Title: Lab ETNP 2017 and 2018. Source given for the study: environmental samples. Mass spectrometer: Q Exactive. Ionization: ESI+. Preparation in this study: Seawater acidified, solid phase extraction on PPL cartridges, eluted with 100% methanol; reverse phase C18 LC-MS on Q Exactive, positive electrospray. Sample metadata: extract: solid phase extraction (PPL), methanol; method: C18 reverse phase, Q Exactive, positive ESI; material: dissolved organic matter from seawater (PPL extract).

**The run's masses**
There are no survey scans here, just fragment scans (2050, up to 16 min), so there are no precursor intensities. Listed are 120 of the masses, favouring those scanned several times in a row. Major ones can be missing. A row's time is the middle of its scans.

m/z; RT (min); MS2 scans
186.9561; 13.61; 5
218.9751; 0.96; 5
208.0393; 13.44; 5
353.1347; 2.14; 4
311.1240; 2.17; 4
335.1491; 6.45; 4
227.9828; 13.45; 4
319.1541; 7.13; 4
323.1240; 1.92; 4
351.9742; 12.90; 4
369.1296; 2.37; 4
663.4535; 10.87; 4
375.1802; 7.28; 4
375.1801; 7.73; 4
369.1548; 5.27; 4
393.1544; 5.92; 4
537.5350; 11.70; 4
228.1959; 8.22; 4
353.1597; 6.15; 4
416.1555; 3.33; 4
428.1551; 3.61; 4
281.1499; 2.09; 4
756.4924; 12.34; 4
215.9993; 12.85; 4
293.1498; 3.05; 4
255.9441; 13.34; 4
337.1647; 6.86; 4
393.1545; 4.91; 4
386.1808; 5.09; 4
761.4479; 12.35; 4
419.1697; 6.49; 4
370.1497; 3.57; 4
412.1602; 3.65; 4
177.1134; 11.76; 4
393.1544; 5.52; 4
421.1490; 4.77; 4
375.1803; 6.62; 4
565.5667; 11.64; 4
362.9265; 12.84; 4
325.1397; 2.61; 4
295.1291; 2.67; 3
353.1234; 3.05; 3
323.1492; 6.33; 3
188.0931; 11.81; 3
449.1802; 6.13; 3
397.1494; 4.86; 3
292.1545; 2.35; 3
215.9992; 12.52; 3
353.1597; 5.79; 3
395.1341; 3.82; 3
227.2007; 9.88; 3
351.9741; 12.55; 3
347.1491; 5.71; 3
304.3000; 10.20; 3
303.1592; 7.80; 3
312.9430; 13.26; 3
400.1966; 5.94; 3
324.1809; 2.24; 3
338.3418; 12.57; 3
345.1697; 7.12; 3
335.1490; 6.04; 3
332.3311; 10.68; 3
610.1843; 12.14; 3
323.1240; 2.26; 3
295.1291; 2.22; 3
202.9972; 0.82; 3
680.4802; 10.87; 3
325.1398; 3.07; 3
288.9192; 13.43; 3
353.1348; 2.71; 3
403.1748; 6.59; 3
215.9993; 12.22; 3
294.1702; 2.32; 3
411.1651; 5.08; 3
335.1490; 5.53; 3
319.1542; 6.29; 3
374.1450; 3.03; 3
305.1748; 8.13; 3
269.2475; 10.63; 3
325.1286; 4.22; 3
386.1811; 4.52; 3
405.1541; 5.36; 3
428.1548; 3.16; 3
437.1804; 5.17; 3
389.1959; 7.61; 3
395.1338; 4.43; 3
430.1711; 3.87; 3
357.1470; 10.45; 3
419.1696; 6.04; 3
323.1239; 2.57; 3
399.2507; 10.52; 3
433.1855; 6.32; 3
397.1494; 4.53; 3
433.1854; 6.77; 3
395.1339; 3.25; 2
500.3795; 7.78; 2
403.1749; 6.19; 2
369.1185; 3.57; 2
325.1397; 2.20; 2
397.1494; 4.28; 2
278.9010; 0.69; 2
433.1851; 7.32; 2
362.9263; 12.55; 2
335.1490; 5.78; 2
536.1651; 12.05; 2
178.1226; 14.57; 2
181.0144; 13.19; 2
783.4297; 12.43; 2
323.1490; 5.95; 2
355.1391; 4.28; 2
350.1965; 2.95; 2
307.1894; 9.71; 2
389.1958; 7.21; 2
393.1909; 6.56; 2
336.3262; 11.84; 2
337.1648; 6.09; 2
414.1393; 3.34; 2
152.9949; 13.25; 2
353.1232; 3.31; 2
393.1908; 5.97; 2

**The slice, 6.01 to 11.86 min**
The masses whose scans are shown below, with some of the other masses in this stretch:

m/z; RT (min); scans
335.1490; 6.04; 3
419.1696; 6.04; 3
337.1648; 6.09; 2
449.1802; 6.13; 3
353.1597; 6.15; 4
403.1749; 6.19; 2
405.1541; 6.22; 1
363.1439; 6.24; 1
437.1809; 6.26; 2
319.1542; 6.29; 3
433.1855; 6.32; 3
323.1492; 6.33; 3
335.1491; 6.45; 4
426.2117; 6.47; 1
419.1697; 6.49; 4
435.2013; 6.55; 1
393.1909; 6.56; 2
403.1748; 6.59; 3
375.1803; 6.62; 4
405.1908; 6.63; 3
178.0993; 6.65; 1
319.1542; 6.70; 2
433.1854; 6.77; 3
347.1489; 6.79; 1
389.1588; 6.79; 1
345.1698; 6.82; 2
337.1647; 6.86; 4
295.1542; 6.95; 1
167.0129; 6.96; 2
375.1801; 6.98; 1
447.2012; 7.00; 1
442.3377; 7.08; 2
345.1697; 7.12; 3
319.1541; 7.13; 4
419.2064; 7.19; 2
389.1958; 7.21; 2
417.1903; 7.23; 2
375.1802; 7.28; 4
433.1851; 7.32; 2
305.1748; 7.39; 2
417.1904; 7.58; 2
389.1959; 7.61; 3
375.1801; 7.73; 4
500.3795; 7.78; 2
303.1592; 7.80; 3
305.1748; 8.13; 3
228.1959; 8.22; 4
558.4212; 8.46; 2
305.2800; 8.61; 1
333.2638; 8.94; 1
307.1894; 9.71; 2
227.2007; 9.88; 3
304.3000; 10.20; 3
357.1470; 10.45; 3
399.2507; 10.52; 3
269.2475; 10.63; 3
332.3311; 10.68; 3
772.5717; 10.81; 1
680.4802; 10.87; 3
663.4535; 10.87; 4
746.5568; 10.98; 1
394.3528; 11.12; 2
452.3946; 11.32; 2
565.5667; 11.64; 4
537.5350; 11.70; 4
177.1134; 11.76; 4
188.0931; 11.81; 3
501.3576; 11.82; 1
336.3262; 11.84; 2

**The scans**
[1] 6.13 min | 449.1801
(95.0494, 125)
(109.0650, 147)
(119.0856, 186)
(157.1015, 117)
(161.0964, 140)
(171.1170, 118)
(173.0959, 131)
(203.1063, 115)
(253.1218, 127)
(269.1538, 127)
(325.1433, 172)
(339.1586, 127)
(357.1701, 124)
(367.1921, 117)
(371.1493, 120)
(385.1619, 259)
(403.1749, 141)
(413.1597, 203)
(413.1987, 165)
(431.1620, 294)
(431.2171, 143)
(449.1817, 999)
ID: Ion formula probably C23H29O9+. A better scan would help confirm this. (p = 0.81).
Assigned peaks: m/z 449.1817 C23H29O9+ precursor; m/z 413.1597 C23H25O7+ (loss of 2 H2O); m/z 403.1749 C22H27O7+ (loss of CH2O2); m/z 371.1493 C21H23O6+ (loss of C2H6O3); m/z 357.1701 C21H25O5+ (loss of C2H4O4); m/z 339.1586 C21H23O4+ (loss of C2H6O5); m/z 325.1433 C20H21O4+ (loss of C3H8O5); m/z 269.1538 C18H21O2+ (loss of C5H8O7); m/z 253.1218 C17H17O2+ (loss of C6H12O7); m/z 203.1063 C13H15O2+; m/z 173.0959 C12H13O+; m/z 171.1170 C13H15+; m/z 161.0964 C11H13O+; m/z 157.1015 C12H13+; m/z 119.0856 C9H11+; m/z 109.0650 C7H9O+; m/z 95.0494 C6H7O+

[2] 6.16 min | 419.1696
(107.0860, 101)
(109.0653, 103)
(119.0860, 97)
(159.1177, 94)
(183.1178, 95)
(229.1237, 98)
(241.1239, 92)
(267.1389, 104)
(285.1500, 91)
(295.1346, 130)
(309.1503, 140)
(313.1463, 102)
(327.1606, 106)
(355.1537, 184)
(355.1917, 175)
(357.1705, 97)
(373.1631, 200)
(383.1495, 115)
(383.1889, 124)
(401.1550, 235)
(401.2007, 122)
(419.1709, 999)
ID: Ion formula probably C22H27O8+. (p = 0.73).
Assigned peaks: m/z 419.1709 C22H27O8+ precursor; m/z 383.1495 C22H23O6+ (loss of 2 H2O); m/z 357.1705 C21H25O5+ (loss of CH2O3); m/z 355.1537 C21H23O5+ (loss of CH2O2 + H2O); m/z 267.1389 C18H19O2+ (loss of C4H8O6); m/z 183.1178 C14H15+; m/z 159.1177 C12H15+; m/z 119.0860 C9H11+; m/z 109.0653 C7H9O+; m/z 107.0860 C8H11+

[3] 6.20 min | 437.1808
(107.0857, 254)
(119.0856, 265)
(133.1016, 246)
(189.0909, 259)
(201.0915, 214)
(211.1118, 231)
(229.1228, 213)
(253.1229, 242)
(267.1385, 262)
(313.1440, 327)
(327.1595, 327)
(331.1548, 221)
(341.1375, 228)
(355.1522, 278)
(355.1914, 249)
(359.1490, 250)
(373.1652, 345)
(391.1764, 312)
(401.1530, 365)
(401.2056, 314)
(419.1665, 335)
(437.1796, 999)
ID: Ion C22H29O9+, likely [M+H]+ of C22H28O9; structure open. (p = 0.89). Class: Prenol lipids.
Assigned peaks: m/z 437.1796 C22H29O9+ precursor; m/z 391.1764 C21H27O7+ (loss of CH2O2); m/z 373.1652 C21H25O6+ (loss of CH2O2 + H2O); m/z 359.1490 C20H23O6+ (loss of C2H6O3); m/z 331.1548 C19H23O5+ (loss of C3H6O4); m/z 327.1595 C20H23O4+ (loss of C2H6O5); m/z 313.1440 C19H21O4+ (loss of C3H8O5); m/z 267.1385 C18H19O2+ (loss of C4H10O7); m/z 253.1229 C17H17O2+ (loss of C5H12O7); m/z 229.1228 C15H17O2+; m/z 211.1118 C15H15O+; m/z 201.0915 C13H13O2+; m/z 189.0909 C12H13O2+; m/z 133.1016 C10H13+; m/z 119.0856 C9H11+; m/z 107.0857 C8H11+

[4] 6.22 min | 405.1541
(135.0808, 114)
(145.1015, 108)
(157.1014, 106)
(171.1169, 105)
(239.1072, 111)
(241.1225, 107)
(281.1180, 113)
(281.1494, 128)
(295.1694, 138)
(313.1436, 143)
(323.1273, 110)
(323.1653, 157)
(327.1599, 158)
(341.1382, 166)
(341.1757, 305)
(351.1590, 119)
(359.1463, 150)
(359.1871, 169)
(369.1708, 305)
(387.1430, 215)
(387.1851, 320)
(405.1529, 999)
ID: Probably not a sample metabolite as such: calcium adduct ion, CaC15H29N2O8+. (p = 0.69)

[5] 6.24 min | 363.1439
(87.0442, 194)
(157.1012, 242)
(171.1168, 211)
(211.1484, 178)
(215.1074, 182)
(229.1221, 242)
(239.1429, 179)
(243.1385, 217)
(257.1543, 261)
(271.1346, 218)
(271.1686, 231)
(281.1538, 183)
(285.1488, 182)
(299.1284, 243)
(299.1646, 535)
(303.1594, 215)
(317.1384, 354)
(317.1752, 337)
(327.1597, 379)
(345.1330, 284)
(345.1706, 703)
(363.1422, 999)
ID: Ion C19H23O7+, likely [M+H]+ of C19H22O7; structure open. (p = 0.89).
Assigned peaks: m/z 363.1422 C19H23O7+ precursor; m/z 345.1330 C19H21O6+ (loss of H2O); m/z 317.1384 C18H21O5+ (loss of CH2O2); m/z 299.1284 C18H19O4+ (loss of CH2O2 + H2O); m/z 285.1488 C18H21O3+ (loss of CH2O4); m/z 257.1543 C17H21O2+ (loss of C2H2O5); m/z 243.1385 C16H19O2+ (loss of C3H4O5); m/z 239.1429 C17H19O+ (loss of C2H4O6); m/z 229.1221 C15H17O2+ (loss of C4H6O5); m/z 215.1074 C14H15O2+ (loss of C5H8O5); m/z 211.1484 C16H19+ (loss of C3H4O7); m/z 171.1168 C13H15+ (loss of C6H8O7); m/z 157.1012 C12H13+; m/z 87.0442 C4H7O2+

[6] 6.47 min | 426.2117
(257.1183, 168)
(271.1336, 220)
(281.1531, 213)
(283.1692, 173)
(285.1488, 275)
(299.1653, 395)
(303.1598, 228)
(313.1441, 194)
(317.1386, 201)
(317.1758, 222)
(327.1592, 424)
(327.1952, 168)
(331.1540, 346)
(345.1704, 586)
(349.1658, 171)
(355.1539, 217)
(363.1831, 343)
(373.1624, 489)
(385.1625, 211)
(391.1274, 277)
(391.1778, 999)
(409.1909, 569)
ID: Ion C21H32NO8+, likely [M+NH4]+ of C21H28O8; structure open. (p = 0.93).
Assigned peaks: m/z 355.1539 C21H23O5+; m/z 349.1658 C19H25O6+ (loss of C2H7NO2); m/z 345.1704 C20H25O5+; m/z 331.1540 C19H23O5+; m/z 327.1592 C20H23O4+; m/z 317.1758 C19H25O4+ (loss of C2H7NO4); m/z 317.1386 C18H21O5+; m/z 313.1441 C19H21O4+; m/z 303.1598 C18H23O4+ (loss of C3H9NO4); m/z 299.1653 C19H23O3+; m/z 285.1488 C18H21O3+; m/z 283.1692 C19H23O2+; m/z 281.1531 C19H21O2+

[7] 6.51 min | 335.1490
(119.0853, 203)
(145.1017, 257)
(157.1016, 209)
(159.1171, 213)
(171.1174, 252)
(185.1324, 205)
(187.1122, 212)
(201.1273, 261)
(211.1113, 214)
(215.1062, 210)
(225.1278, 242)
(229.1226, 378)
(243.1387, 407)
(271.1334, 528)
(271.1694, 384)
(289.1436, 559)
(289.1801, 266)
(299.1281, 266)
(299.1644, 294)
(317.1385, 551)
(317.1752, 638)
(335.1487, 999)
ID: Ion C18H23O6+, likely [M+H]+ of C18H22O6; structure open. (p = 0.74).
Assigned peaks: m/z 335.1487 C18H23O6+ precursor; m/z 317.1385 C18H21O5+ (loss of H2O); m/z 299.1281 C18H19O4+ (loss of 2 H2O); m/z 289.1436 C17H21O4+ (loss of CH2O2); m/z 271.1334 C17H19O3+ (loss of CH2O2 + H2O); m/z 243.1387 C16H19O2+ (loss of C2H4O4); m/z 229.1226 C15H17O2+ (loss of C3H6O4); m/z 225.1278 C16H17O+ (loss of C2H6O5); m/z 215.1062 C14H15O2+ (loss of C4H8O4); m/z 211.1113 C15H15O+ (loss of C3H8O5); m/z 201.1273 C14H17O+ (loss of C4H6O5); m/z 187.1122 C13H15O+ (loss of C5H8O5); m/z 185.1324 C14H17+ (loss of C4H6O6); m/z 171.1174 C13H15+ (loss of C5H8O6); m/z 159.1171 C12H15+ (loss of C6H8O6); m/z 157.1016 C12H13+ (loss of C6H10O6); m/z 145.1017 C11H13+ (loss of C7H10O6); m/z 119.0853 C9H11+

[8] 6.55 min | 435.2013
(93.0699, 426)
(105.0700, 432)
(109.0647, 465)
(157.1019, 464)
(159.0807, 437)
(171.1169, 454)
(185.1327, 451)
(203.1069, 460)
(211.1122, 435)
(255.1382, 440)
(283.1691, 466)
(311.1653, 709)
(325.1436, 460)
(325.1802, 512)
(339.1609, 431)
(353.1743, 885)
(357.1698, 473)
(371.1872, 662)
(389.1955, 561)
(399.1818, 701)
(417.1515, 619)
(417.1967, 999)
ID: Ion C23H31O8+, likely [M+H]+ of C23H30O8; structure open. (p = 0.83).
Assigned peaks: m/z 389.1955 C22H29O6+ (loss of CH2O2); m/z 357.1698 C21H25O5+ (loss of C2H6O3); m/z 353.1743 C22H25O4+; m/z 325.1802 C21H25O3+ (loss of C2H6O5); m/z 325.1436 C20H21O4+; m/z 311.1653 C20H23O3+ (loss of C3H8O5); m/z 283.1691 C19H23O2+ (loss of C4H8O6); m/z 255.1382 C17H19O2+ (loss of C6H12O6); m/z 211.1122 C15H15O+; m/z 203.1069 C13H15O2+; m/z 185.1327 C14H17+; m/z 171.1169 C13H15+; m/z 159.0807 C11H11O+; m/z 157.1019 C12H13+; m/z 109.0647 C7H9O+; m/z 105.0700 C8H9+; m/z 93.0699 C7H9+

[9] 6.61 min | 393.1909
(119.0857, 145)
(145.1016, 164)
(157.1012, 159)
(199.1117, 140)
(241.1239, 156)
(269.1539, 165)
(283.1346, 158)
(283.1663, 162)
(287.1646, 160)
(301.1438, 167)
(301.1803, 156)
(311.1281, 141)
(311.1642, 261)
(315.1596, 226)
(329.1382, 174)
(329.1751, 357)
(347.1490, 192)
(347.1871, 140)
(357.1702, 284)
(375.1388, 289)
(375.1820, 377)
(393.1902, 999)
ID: Ion C21H29O7+, likely [M+H]+ of C21H28O7; structure open. (p = 0.88).
Assigned peaks: m/z 393.1902 C21H29O7+ precursor; m/z 357.1702 C21H25O5+ (loss of 2 H2O); m/z 347.1490 C19H23O6+ (loss of C2H6O); m/z 329.1751 C20H25O4+ (loss of CH2O2 + H2O); m/z 329.1382 C19H21O5+; m/z 315.1596 C19H23O4+ (loss of C2H6O3); m/z 311.1642 C20H23O3+; m/z 311.1281 C19H19O4+; m/z 301.1803 C19H25O3+ (loss of C2H4O4); m/z 301.1438 C18H21O4+ (loss of C3H8O3); m/z 287.1646 C18H23O3+ (loss of C3H6O4); m/z 269.1539 C18H21O2+ (loss of C3H8O5); m/z 199.1117 C14H15O+ (loss of C7H14O6); m/z 157.1012 C12H13+; m/z 145.1016 C11H13+; m/z 119.0857 C9H11+

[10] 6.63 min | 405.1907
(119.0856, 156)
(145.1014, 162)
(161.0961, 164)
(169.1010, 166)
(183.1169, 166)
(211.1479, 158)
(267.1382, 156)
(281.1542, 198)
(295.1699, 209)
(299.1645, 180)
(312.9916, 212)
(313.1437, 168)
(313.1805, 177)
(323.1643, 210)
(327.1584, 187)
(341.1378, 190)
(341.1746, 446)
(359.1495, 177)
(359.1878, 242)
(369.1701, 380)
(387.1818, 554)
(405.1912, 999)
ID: Ion C22H29O7+, likely [M+H]+ of C22H28O7; structure open. (p = 0.82).
Assigned peaks: m/z 405.1912 C22H29O7+ precursor; m/z 369.1701 C22H25O5+ (loss of 2 H2O); m/z 359.1495 C20H23O6+ (loss of C2H6O); m/z 341.1746 C21H25O4+ (loss of CH2O2 + H2O); m/z 341.1378 C20H21O5+; m/z 323.1643 C21H23O3+; m/z 313.1805 C20H25O3+ (loss of C2H4O4); m/z 313.1437 C19H21O4+ (loss of C3H8O3); m/z 299.1645 C19H23O3+ (loss of C3H6O4); m/z 295.1699 C20H23O2+ (loss of C2H6O5); m/z 281.1542 C19H21O2+ (loss of C3H8O5); m/z 267.1382 C18H19O2+ (loss of C4H10O5); m/z 211.1479 C16H19+ (loss of C6H10O7); m/z 183.1169 C14H15+; m/z 169.1010 C13H13+; m/z 161.0961 C11H13O+; m/z 145.1014 C11H13+; m/z 119.0856 C9H11+

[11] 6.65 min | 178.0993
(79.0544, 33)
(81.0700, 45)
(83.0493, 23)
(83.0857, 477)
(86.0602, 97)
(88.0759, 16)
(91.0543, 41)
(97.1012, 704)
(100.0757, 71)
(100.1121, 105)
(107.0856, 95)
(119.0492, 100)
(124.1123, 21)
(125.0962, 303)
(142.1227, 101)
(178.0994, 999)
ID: [M+H]+ of C8H16ClNO; best candidate, uncertain: 8-chlorooctanamide, NC(=O)CCCCCCCCl. (p = 0.64). Class: Fatty Acyls.
Assigned peaks: m/z 178.0994 C8H17ClNO+ precursor; m/z 142.1227 C8H16NO+ (loss of HCl); m/z 100.1121 C6H14N+ (loss of C2H3ClO); m/z 100.0757 C5H10NO+ (loss of C3H7Cl); m/z 97.1012 C7H13+ (loss of CH4ClNO); m/z 86.0602 C4H8NO+ (loss of C4H9Cl); m/z 83.0857 C6H11+ (loss of C2H6ClNO); m/z 81.0700 C6H9+; m/z 79.0544 C6H7+
Ranked candidates for C8H16ClNO [M+H]+: 8-chlorooctanamide, NC(=O)CCCCCCCCl 0.64; none of these 0.36

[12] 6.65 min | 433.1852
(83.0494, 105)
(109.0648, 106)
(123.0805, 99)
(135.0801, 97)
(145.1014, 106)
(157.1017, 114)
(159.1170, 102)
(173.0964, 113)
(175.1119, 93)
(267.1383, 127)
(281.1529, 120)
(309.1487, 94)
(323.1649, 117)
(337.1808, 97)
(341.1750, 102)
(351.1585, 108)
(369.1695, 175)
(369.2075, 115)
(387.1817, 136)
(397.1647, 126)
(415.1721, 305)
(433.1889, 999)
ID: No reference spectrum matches. Formula: undetermined. Precursor loses 2 H2O to 397.1647, CH2O2 + H2O to 369.1695. Small ions: 159.1170 C12H15+, 157.1017 C12H13+, 145.1014 C11H13+, 135.0801 C9H11O+, 123.0805 C8H11O+, 109.0648 C7H9O+, 83.0494 C5H7O+.

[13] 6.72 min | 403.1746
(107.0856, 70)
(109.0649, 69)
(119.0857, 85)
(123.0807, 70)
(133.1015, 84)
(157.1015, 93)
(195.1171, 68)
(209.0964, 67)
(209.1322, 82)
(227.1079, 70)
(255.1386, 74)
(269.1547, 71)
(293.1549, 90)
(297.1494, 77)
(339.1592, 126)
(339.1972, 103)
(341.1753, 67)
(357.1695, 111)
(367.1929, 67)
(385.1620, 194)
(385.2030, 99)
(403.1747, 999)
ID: Ion formula probably C22H27O7+. A better scan would help confirm this. (p = 0.82).
Assigned peaks: m/z 403.1747 C22H27O7+ precursor; m/z 357.1695 C21H25O5+ (loss of CH2O2); m/z 341.1753 C21H25O4+ (loss of CH2O3); m/z 339.1592 C21H23O4+ (loss of CH2O2 + H2O); m/z 297.1494 C19H21O3+ (loss of C3H6O4); m/z 269.1547 C18H21O2+ (loss of C4H6O5); m/z 255.1386 C17H19O2+ (loss of C5H8O5); m/z 209.1322 C16H17+ (loss of C6H10O7); m/z 209.0964 C15H13O+ (loss of C7H14O6); m/z 195.1171 C15H15+; m/z 157.1015 C12H13+; m/z 133.1015 C10H13+; m/z 123.0807 C8H11O+; m/z 119.0857 C9H11+; m/z 109.0649 C7H9O+; m/z 107.0856 C8H11+

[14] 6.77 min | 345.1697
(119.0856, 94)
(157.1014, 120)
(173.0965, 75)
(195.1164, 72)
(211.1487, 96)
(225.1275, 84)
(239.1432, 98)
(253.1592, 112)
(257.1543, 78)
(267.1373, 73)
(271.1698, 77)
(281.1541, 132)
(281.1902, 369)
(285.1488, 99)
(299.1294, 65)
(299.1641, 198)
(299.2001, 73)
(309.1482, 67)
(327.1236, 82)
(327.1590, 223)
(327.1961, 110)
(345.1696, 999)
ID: The ion is C20H25O5+. (p = 1.00).
Assigned peaks: m/z 345.1696 C20H25O5+ precursor; m/z 327.1590 C20H23O4+ (loss of H2O); m/z 309.1482 C20H21O3+ (loss of 2 H2O); m/z 299.1641 C19H23O3+ (loss of CH2O2); m/z 285.1488 C18H21O3+ (loss of C2H4O2); m/z 281.1541 C19H21O2+ (loss of CH2O2 + H2O); m/z 271.1698 C18H23O2+ (loss of C2H2O3); m/z 267.1373 C18H19O2+ (loss of C2H6O3); m/z 257.1543 C17H21O2+ (loss of C3H4O3); m/z 253.1592 C18H21O+ (loss of C2H4O4); m/z 239.1432 C17H19O+ (loss of C3H6O4); m/z 225.1275 C16H17O+ (loss of C4H8O4); m/z 211.1487 C16H19+ (loss of C4H6O5); m/z 195.1164 C15H15+ (loss of C5H10O5); m/z 173.0965 C12H13O+ (loss of C8H12O4); m/z 157.1014 C12H13+ (loss of C8H12O5); m/z 119.0856 C9H11+

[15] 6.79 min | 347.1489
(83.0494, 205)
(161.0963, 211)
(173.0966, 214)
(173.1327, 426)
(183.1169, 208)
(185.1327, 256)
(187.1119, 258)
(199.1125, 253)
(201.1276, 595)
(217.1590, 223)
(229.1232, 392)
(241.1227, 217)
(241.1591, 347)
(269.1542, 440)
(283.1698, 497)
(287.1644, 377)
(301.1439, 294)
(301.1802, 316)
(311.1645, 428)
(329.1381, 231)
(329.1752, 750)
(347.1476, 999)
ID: Ion C19H23O6+, likely [M+H]+ of C19H22O6; structure open. (p = 0.90).
Assigned peaks: m/z 347.1476 C19H23O6+ precursor; m/z 329.1381 C19H21O5+ (loss of H2O); m/z 301.1439 C18H21O4+ (loss of CH2O2); m/z 269.1542 C18H21O2+ (loss of CH2O4); m/z 241.1591 C17H21O+ (loss of C2H2O5); m/z 241.1227 C16H17O2+ (loss of C3H6O4); m/z 229.1232 C15H17O2+ (loss of C4H6O4); m/z 217.1590 C15H21O+ (loss of C4H2O5); m/z 201.1276 C14H17O+ (loss of C5H6O5); m/z 199.1125 C14H15O+ (loss of C5H8O5); m/z 187.1119 C13H15O+ (loss of C6H8O5); m/z 185.1327 C14H17+ (loss of C5H6O6); m/z 183.1169 C14H15+ (loss of C5H8O6); m/z 173.1327 C13H17+ (loss of C6H6O6); m/z 173.0966 C12H13O+ (loss of C7H10O5); m/z 161.0963 C11H13O+ (loss of C8H10O5); m/z 83.0494 C5H7O+

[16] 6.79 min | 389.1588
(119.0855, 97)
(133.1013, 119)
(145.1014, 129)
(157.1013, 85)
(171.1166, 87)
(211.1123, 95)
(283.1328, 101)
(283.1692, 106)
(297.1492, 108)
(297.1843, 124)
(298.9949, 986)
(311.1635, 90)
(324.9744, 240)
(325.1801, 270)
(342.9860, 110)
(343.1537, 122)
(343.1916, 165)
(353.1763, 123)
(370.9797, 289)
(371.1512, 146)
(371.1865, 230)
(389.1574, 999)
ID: Ion formula probably C19H26NaO7+.

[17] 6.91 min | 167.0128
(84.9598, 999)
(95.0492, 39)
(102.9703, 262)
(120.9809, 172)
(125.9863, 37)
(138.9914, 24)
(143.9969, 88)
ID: Reads as inorganic or metal-containing ion. (p = 0.80)

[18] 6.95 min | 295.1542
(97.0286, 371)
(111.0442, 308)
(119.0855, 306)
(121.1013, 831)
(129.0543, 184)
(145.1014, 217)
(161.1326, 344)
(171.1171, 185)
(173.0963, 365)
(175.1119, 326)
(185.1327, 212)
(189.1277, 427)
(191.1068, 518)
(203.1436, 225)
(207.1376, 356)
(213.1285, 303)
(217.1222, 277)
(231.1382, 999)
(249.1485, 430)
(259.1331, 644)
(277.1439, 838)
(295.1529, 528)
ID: Level 3: related to the [M+H]+ ion of Artemisitene, C=C1C(=O)OC2OC3(C)CCC4C(C)CCC1C24OO3, with +CH2 (+14.0157 Da). So [M+H]+ of C16H22O5. The scaffold is a hypothesis.
Assigned peaks: m/z 295.1529 C16H23O5+ precursor; m/z 277.1439 C16H21O4+ (loss of H2O); m/z 259.1331 C16H19O3+ (loss of 2 H2O); m/z 231.1382 C15H19O2+ (loss of CH2O2 + H2O); m/z 217.1222 C14H17O2+ (loss of C2H6O3); m/z 213.1285 C15H17O+; m/z 203.1436 C14H19O+ (loss of C2H4O4); m/z 191.1068 C12H15O2+ (loss of C4H8O3); m/z 189.1277 C13H17O+ (loss of C3H6O4); m/z 185.1327 C14H17+ (loss of C2H6O5); m/z 175.1119 C12H15O+ (loss of C4H8O4); m/z 173.0963 C12H13O+ (loss of C4H10O4); m/z 171.1171 C13H15+ (loss of C3H8O5); m/z 145.1014 C11H13+ (loss of C5H10O5); m/z 121.1013 C9H13+ (loss of C7H10O5); m/z 119.0855 C9H11+ (loss of C7H12O5)

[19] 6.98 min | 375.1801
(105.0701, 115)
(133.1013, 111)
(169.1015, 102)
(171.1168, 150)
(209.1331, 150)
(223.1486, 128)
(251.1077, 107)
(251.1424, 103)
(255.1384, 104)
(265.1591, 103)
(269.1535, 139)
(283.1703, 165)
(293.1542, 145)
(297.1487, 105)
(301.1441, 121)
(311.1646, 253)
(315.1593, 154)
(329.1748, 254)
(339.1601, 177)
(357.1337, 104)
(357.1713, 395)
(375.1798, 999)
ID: The ion is C21H27O6+. (p = 1.00).
Assigned peaks: m/z 375.1798 C21H27O6+ precursor; m/z 339.1601 C21H23O4+ (loss of 2 H2O); m/z 329.1748 C20H25O4+ (loss of CH2O2); m/z 315.1593 C19H23O4+ (loss of C2H4O2); m/z 311.1646 C20H23O3+ (loss of CH2O2 + H2O); m/z 301.1441 C18H21O4+ (loss of C3H6O2); m/z 297.1487 C19H21O3+ (loss of C2H6O3); m/z 293.1542 C20H21O2+; m/z 283.1703 C19H23O2+ (loss of C2H4O4); m/z 269.1535 C18H21O2+ (loss of C3H6O4); m/z 265.1591 C19H21O+ (loss of C2H6O5); m/z 255.1384 C17H19O2+ (loss of C4H8O4); m/z 251.1424 C18H19O+ (loss of C3H8O5); m/z 223.1486 C17H19+ (loss of C4H8O6); m/z 209.1331 C16H17+ (loss of C5H10O6); m/z 171.1168 C13H15+; m/z 169.1015 C13H13+; m/z 133.1013 C10H13+; m/z 105.0701 C8H9+

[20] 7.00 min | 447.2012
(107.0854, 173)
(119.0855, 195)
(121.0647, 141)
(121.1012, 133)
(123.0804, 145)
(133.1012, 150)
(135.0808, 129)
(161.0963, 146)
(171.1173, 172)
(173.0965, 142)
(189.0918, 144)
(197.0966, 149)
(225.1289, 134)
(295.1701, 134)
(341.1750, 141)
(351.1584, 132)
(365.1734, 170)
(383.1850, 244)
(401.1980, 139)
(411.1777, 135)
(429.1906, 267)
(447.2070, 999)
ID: Ion C24H31O8+, likely [M+H]+ of C24H30O8; structure open. (p = 0.83).
Assigned peaks: m/z 447.2070 C24H31O8+ precursor; m/z 429.1906 C24H29O7+ (loss of H2O); m/z 383.1850 C23H27O5+ (loss of CH2O2 + H2O); m/z 351.1584 C22H23O4+; m/z 341.1750 C21H25O4+ (loss of C3H6O4); m/z 295.1701 C20H23O2+ (loss of C4H8O6); m/z 197.0966 C14H13O+; m/z 189.0918 C12H13O2+; m/z 173.0965 C12H13O+; m/z 171.1173 C13H15+; m/z 161.0963 C11H13O+; m/z 135.0808 C9H11O+; m/z 133.1012 C10H13+; m/z 123.0804 C8H11O+; m/z 121.1012 C9H13+; m/z 121.0647 C8H9O+; m/z 119.0855 C9H11+; m/z 107.0854 C8H11+

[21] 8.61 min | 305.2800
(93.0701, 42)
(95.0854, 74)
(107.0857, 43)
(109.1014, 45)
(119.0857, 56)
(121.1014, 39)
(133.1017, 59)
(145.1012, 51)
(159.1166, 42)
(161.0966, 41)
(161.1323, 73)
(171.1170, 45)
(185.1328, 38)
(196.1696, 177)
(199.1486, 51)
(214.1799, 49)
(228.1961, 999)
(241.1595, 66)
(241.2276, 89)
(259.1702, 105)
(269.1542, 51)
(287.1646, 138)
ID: The ion is C16H37N2O3+. Another ion of the same compound would help confirm this. (p = 0.94).
Assigned peaks: m/z 241.2276 C14H29N2O+; m/z 228.1961 C13H26NO2+; m/z 161.1323 C12H17+; m/z 159.1166 C12H15+; m/z 145.1012 C11H13+; m/z 133.1017 C10H13+; m/z 119.0857 C9H11+; m/z 109.1014 C8H13+; m/z 107.0857 C8H11+; m/z 95.0854 C7H11+; m/z 93.0701 C7H9+

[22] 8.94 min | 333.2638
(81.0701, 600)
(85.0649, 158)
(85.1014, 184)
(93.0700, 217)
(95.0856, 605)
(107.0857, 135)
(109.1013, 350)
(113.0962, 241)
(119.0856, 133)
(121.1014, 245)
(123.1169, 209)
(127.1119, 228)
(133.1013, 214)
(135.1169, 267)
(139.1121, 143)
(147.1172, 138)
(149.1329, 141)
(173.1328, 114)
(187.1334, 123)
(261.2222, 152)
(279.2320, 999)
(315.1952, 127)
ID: The ion is C18H37O5+. (p = 1.00). Class: Fatty Acyls.
Assigned peaks: m/z 279.2320 C18H31O2+ (loss of 3 H2O); m/z 261.2222 C18H29O+; m/z 187.1334 C10H19O3+ (loss of C8H18O2); m/z 173.1328 C13H17+; m/z 149.1329 C11H17+; m/z 147.1172 C11H15+; m/z 139.1121 C9H15O+; m/z 135.1169 C10H15+; m/z 133.1013 C10H13+; m/z 127.1119 C8H15O+; m/z 123.1169 C9H15+; m/z 121.1014 C9H13+; m/z 119.0856 C9H11+; m/z 113.0962 C7H13O+; m/z 109.1013 C8H13+; m/z 107.0857 C8H11+; m/z 95.0856 C7H11+; m/z 93.0700 C7H9+; m/z 85.1014 C6H13+; m/z 85.0649 C5H9O+; m/z 81.0701 C6H9+

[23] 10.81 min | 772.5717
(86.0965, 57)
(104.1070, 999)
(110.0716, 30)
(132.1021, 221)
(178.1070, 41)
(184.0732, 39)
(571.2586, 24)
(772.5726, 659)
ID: Ion formula probably C46H78NO8+.
Assigned peaks: m/z 772.5726 C46H78NO8+ precursor; m/z 178.1070 C7H16NO4+; m/z 132.1021 C6H14NO2+; m/z 104.1070 C5H14NO+; m/z 86.0965 C5H12N+

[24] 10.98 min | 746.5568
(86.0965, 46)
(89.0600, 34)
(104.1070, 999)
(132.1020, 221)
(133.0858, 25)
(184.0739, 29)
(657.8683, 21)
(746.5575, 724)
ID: Ion C44H76NO8+, likely [M+H]+ of C44H75NO8; structure open. (p = 0.98). Class: Glycerolipids.
Assigned peaks: m/z 746.5575 C44H76NO8+ precursor; m/z 132.1020 C6H14NO2+; m/z 104.1070 C5H14NO+; m/z 86.0965 C5H12N+

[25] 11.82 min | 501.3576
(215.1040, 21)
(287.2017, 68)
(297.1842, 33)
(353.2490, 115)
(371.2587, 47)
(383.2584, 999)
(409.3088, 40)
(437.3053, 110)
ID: The ion is C31H49O5+. (p = 0.95).
Assigned peaks: m/z 437.3053 C29H41O3+; m/z 383.2584 C25H35O3+ (loss of C6H14O2); m/z 371.2587 C24H35O3+ (loss of C7H14O2); m/z 287.2017 C19H27O2+

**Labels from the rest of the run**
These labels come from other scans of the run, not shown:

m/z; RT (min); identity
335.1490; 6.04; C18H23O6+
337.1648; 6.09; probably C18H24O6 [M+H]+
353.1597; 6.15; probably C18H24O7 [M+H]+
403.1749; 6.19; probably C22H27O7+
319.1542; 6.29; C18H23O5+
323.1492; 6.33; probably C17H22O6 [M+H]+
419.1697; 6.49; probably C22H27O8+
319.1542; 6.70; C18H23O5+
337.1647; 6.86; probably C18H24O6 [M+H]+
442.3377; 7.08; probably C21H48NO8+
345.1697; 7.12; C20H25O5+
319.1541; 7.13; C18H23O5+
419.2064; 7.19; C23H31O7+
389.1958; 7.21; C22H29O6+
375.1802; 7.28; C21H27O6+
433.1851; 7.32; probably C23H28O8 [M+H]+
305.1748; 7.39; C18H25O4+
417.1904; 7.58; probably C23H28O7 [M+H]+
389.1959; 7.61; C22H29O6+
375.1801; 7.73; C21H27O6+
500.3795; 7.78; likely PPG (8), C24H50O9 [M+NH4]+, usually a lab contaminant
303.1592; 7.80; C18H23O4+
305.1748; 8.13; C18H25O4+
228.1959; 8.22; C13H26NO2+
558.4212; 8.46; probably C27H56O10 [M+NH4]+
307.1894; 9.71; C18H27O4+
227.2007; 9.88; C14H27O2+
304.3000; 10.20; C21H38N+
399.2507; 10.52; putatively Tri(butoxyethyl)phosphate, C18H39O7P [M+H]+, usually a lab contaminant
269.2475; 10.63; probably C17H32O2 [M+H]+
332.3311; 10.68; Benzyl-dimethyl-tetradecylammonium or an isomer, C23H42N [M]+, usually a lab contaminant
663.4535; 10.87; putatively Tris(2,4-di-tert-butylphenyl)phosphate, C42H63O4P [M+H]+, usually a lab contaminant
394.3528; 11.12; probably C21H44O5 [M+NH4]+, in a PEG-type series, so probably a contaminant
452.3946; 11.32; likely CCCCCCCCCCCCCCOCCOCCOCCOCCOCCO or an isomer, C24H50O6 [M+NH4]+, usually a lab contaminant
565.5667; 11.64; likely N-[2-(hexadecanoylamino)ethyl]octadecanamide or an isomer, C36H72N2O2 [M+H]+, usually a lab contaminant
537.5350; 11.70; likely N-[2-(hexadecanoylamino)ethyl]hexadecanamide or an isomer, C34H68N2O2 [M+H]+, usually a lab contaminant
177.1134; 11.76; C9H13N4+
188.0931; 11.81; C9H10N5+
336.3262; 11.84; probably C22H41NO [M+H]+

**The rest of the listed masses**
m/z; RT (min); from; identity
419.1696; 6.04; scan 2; tentatively C22H27O8+
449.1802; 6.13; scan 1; tentatively C23H29O9+
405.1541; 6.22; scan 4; probably a calcium adduct ion
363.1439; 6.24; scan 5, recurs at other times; probably C19H22O7 [M+H]+ (perhaps background, or a peak's tail)
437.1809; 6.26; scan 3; probably C22H28O9 [M+H]+
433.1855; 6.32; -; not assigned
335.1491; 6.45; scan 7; probably C18H22O6 [M+H]+
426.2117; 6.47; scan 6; probably C21H28O8 [M+NH4]+
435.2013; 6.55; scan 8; probably C23H30O8 [M+H]+
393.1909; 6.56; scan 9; probably C21H28O7 [M+H]+
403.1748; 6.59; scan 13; tentatively C22H27O7+
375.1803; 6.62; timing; probably [M+H-H2O]+ of the molecule that gives 393.1909 (C21H28O7)
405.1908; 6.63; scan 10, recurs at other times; probably C22H28O7 [M+H]+ (perhaps background, or a peak's tail)
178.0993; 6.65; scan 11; tentatively 8-chlorooctanamide, C8H16ClNO [M+H]+
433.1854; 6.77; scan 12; not assigned
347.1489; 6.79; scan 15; probably C19H22O6 [M+H]+
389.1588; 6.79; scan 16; tentatively C19H26NaO7+
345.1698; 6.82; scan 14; C20H25O5+
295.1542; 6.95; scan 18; probably C16H22O5 [M+H]+
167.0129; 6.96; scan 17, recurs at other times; probably an inorganic or metal-containing ion (perhaps background, or a peak's tail)
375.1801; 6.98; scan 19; C21H27O6+
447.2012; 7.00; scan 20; probably C24H30O8 [M+H]+
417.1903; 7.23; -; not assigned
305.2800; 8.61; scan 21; probably C16H37N2O3+
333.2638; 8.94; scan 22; C18H37O5+
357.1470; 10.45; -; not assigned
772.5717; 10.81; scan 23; tentatively C46H78NO8+
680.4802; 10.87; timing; probably [M+NH4]+ of the molecule that gives 663.4535 (putatively Tris(2,4-di-tert-butylphenyl)phosphate), usually a lab contaminant
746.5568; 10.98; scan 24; probably C44H75NO8 [M+H]+
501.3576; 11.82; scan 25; C31H49O5+

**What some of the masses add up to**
- At 6.56 min, 2 masses probably come from one molecule, C21H28O7: 393.1909 [M+H]+ and 375.1803 [M+H-H2O]+.
- At 10.87 min, 2 masses probably come from one molecule, putatively Tris(2,4-di-tert-butylphenyl)phosphate (C42H63O4P), usually a lab contaminant: 663.4535 [M+H]+ and 680.4802 [M+NH4]+.